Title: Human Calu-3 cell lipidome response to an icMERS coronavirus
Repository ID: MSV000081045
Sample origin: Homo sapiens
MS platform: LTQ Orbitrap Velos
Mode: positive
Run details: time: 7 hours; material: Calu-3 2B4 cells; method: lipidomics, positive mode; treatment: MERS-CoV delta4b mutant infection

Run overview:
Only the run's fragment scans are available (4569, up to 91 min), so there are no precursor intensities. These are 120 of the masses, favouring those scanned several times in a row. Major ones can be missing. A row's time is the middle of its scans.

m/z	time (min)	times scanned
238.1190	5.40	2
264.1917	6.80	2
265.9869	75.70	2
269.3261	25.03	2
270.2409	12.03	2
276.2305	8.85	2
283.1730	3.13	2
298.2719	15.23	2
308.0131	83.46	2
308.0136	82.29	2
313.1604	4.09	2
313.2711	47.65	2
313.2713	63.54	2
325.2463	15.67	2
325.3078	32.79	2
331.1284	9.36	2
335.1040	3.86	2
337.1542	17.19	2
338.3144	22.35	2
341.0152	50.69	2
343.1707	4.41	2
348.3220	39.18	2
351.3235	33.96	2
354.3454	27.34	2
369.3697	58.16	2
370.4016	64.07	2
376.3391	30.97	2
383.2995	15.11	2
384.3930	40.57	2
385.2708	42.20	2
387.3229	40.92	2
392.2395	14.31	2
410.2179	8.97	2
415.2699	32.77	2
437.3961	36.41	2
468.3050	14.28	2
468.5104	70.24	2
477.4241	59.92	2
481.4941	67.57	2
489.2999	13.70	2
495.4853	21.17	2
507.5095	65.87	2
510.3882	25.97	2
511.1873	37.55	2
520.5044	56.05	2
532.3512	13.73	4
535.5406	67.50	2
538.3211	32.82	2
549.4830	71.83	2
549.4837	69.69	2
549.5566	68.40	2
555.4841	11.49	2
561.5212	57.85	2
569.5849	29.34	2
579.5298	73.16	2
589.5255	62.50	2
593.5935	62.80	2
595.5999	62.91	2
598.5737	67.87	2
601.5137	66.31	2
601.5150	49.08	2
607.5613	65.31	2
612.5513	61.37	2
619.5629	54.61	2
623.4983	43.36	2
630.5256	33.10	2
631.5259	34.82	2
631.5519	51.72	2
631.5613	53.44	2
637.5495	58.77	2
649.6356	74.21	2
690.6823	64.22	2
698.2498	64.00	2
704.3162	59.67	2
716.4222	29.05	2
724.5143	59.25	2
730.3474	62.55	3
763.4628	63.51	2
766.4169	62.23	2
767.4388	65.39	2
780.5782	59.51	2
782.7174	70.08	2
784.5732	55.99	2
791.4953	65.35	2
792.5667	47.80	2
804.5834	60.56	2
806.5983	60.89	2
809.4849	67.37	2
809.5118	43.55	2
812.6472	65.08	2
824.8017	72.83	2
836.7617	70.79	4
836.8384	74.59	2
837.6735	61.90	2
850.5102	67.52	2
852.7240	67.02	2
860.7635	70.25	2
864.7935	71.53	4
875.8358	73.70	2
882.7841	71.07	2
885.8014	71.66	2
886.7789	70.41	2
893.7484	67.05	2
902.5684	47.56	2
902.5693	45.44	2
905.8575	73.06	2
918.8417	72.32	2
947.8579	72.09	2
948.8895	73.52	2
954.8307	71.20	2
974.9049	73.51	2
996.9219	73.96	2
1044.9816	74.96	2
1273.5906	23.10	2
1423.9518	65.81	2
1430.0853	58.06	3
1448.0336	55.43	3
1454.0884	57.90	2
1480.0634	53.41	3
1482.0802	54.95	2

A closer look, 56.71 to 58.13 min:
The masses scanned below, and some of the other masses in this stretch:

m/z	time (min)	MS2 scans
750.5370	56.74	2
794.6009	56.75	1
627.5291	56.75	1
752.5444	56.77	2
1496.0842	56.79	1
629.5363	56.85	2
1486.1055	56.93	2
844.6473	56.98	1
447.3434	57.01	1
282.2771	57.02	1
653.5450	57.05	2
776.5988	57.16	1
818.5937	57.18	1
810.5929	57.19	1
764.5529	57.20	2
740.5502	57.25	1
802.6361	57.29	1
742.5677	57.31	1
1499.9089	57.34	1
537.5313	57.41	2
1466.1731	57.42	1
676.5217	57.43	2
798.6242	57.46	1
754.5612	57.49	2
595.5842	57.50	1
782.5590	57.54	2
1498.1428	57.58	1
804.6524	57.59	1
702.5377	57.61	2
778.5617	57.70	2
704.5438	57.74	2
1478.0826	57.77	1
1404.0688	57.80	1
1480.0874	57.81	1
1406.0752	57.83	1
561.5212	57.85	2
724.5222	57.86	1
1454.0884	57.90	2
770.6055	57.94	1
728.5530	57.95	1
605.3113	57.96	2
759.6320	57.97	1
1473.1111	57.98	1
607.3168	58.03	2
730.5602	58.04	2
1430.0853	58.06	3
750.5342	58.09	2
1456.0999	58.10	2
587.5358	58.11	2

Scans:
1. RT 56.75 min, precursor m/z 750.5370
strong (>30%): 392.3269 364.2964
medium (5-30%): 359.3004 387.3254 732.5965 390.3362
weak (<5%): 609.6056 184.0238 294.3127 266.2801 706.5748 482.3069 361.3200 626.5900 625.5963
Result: Fragment formulas: 392.3269 C21H47NO3P+, 387.3254 C26H43O2+, 364.2964 C19H43NO3P+. Best ion formula, uncertain: C43H77NO7P+. (p = 0.74)

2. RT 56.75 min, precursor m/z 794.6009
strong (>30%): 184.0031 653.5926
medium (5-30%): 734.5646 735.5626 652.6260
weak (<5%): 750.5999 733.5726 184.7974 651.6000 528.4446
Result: C46H85NO7P+; most likely C46H84NO7P as [M+H]+. No structure assigned. (p = 0.78) Class: Glycerophospholipids. A better scan would help confirm this.

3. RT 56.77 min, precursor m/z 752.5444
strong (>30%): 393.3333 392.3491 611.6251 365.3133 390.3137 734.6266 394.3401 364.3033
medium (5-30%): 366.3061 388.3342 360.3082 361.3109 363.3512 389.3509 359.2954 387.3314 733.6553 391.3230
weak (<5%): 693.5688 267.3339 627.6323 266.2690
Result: Best ion formula, uncertain: C43H77NO7P+. The selected precursor is its M+2 isotope peak.

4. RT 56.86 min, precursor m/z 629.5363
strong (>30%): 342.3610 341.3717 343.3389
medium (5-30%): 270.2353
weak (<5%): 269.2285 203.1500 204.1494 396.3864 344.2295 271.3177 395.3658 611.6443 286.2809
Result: Best ion formula, uncertain: C41H71O4+. The selected precursor is its M+2 isotope peak.

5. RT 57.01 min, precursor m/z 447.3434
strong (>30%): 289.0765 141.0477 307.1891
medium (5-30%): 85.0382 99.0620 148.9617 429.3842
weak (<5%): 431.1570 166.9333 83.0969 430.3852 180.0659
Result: Best ion formula, uncertain: C28H47O4+. A better scan would help confirm this. Some main peaks are unassigned, so the spectrum may be mixed.

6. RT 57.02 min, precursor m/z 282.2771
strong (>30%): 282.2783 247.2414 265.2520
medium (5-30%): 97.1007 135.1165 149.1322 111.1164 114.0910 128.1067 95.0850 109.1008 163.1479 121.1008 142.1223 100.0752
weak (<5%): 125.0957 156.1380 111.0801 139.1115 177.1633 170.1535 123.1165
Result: Precursor loses NH3 to 265.2520, H2O + NH3 to 247.2414. A weak lead: FA 18:1 amide, C18H35NO, [M+H]+. (p = 0.61)

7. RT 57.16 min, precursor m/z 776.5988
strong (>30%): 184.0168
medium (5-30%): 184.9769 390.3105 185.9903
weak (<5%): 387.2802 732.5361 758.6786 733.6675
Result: Best ion formula, uncertain: C46H82NO8+. A better scan would help confirm this.

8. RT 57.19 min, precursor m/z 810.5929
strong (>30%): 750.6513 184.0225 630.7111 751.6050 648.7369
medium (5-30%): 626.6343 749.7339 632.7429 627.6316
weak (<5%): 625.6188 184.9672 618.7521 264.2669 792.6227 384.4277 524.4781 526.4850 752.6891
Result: Best ion formula, uncertain: C46H85NO8P+. A better scan would help confirm this. Some main peaks are unassigned, so the spectrum may be mixed.

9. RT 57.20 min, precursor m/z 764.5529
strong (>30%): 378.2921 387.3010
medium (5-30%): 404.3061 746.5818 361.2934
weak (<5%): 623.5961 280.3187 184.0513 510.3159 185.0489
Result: Ion formula C44H79NO7P+; adduct and structure open. (p = 0.97) Class: Glycerophospholipids. A better scan would help confirm this.

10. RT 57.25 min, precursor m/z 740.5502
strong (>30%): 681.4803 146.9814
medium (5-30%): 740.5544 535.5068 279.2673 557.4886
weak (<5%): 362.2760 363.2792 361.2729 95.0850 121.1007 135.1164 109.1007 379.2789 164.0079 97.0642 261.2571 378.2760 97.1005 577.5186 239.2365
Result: Precursor loses C3H9N to 681.4803. C40H80NNaO7P+; most likely C40H80NO7P as [M+Na]+. No structure assigned. (p = 0.87)

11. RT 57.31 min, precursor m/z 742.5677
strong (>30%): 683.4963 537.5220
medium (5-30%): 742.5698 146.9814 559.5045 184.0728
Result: Precursor loses C3H9N to 683.4963. C40H82NNaO7P+; most likely C40H82NO7P as [M+Na]+. No structure assigned. (p = 0.95) Class: Glycerophospholipids.

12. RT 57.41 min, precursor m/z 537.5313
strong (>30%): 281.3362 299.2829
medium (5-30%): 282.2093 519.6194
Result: Ion formula C34H69N2O2+; adduct and structure open. A better scan would help confirm this. Some main peaks are unassigned, so the spectrum may be mixed.

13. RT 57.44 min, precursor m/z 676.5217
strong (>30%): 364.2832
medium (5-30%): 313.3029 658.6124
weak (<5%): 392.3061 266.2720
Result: [M+H]+ of PE O-32:1, C37H74NO7P. A better scan would help confirm this. (p = 0.91)

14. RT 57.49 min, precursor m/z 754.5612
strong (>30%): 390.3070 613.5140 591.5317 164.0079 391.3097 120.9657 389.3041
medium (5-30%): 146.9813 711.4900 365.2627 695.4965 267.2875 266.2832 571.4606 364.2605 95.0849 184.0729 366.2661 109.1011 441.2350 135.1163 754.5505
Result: Fragments with one fitting formula: 135.1163 C10H15+, 109.1011 C8H13+, 95.0849 C7H11+. No formula scored well. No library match.

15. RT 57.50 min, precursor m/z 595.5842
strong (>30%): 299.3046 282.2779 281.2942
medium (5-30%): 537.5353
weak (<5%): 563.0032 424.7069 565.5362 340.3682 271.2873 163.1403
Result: Tentative formulas, best first: C36H75N4O2+, score 0.47. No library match.

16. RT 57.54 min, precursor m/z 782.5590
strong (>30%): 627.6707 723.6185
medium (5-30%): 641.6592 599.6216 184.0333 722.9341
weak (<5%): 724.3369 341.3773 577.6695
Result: Ion formula C42H82NNaO8P+; adduct and structure open. A better scan would help confirm this. Some main peaks are unassigned, so the spectrum may be mixed.

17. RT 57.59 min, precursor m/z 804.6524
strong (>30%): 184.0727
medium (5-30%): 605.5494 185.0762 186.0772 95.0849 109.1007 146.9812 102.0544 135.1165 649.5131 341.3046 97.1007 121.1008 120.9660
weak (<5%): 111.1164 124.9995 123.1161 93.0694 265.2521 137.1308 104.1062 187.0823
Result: Fragments with one fitting formula: 135.1165 C10H15+, 109.1007 C8H13+, 102.0544 C4H8NO2+, 97.1007 C7H13+, 95.0849 C7H11+. No formula scored well. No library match.

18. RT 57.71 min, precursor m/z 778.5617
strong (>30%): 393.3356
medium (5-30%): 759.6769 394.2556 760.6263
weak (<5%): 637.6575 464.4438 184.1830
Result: Best ion formula, uncertain: C45H79NO7P+. The selected precursor is its M+2 isotope peak. (p = 0.60)

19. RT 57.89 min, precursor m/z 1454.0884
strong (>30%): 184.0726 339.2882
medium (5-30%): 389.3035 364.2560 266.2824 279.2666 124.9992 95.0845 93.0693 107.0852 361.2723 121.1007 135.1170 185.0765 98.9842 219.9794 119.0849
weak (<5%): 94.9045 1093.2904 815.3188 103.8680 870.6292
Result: Fragments with one fitting formula: 135.1170 C10H15+, 121.1007 C9H13+, 107.0852 C8H11+, 95.0845 C7H11+, 93.0693 C7H9+. No formula scored well. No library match.

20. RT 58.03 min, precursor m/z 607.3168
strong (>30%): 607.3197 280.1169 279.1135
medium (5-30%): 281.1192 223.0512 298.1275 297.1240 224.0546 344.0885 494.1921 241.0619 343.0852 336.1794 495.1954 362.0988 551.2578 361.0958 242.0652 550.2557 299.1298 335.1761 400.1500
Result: Best ion formula, uncertain: C33H51O6P2+. The selected precursor is its M+2 isotope peak.

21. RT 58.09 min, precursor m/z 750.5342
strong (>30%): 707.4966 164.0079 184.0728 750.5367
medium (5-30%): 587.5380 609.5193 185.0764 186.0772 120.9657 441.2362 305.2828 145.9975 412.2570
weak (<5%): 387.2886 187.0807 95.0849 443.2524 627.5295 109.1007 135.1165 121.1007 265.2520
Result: Precursor loses C2H8NO4P to 609.5193. Best ion formula, uncertain: C41H78NNaO7P+. A better scan would help confirm this. (p = 0.88)

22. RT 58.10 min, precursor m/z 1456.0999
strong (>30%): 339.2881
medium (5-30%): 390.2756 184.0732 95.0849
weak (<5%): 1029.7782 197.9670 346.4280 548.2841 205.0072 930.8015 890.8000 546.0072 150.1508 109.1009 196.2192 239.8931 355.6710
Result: Likely the lipid PE O-36:3 (C41H78NO7P, [2M+H]+). Another ion of the same compound would help confirm this. (p = 0.85)

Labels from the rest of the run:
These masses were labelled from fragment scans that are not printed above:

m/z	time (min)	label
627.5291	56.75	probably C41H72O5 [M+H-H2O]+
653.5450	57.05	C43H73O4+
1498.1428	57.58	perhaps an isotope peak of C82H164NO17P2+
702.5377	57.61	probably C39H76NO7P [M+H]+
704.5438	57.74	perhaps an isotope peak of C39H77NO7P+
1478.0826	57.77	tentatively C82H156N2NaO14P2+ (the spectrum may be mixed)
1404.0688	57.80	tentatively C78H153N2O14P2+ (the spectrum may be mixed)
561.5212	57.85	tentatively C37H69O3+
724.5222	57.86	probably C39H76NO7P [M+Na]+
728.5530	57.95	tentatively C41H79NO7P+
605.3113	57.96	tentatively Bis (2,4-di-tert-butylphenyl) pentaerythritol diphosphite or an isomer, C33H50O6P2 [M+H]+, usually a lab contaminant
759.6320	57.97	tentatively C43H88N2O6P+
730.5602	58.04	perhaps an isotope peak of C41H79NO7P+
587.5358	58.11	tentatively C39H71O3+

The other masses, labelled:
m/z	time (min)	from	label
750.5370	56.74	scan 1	tentatively C43H77NO7P+
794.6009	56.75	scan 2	probably C46H84NO7P [M+H]+
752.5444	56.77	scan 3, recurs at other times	perhaps an isotope peak of C43H77NO7P+ (perhaps background, or a peak's tail)
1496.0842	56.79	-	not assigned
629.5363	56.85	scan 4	perhaps an isotope peak of C41H71O4+
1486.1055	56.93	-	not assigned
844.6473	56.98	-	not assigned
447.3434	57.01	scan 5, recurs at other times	tentatively C28H47O4+ (the spectrum may be mixed) (perhaps background, or a peak's tail)
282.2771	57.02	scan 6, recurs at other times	tentatively FA 18:1 amide, C18H35NO [M+H]+, usually a lab contaminant (perhaps background, or a peak's tail)
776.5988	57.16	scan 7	tentatively C46H82NO8+
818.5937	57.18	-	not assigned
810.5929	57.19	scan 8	tentatively C46H85NO8P+ (the spectrum may be mixed)
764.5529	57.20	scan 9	probably C44H79NO7P+
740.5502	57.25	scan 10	probably C40H80NO7P [M+Na]+
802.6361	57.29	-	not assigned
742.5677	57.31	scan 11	probably C40H82NO7P [M+Na]+
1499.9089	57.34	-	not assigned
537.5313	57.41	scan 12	probably C34H69N2O2+ (the spectrum may be mixed)
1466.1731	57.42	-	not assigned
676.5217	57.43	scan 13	likely PE O-32:1, C37H74NO7P [M+H]+
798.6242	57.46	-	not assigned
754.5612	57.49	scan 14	not assigned
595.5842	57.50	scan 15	not assigned
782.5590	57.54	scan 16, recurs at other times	probably C42H82NNaO8P+ (the spectrum may be mixed) (perhaps background, or a peak's tail)
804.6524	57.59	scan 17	not assigned
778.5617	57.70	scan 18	perhaps an isotope peak of C45H79NO7P+
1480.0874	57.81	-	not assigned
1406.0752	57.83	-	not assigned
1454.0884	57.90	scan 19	not assigned
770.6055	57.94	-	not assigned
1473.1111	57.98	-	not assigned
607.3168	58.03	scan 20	perhaps an isotope peak of C33H51O6P2+
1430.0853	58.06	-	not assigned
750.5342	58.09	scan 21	tentatively C41H78NNaO7P+
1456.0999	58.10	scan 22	likely PE O-36:3, C41H78NO7P [2M+H]+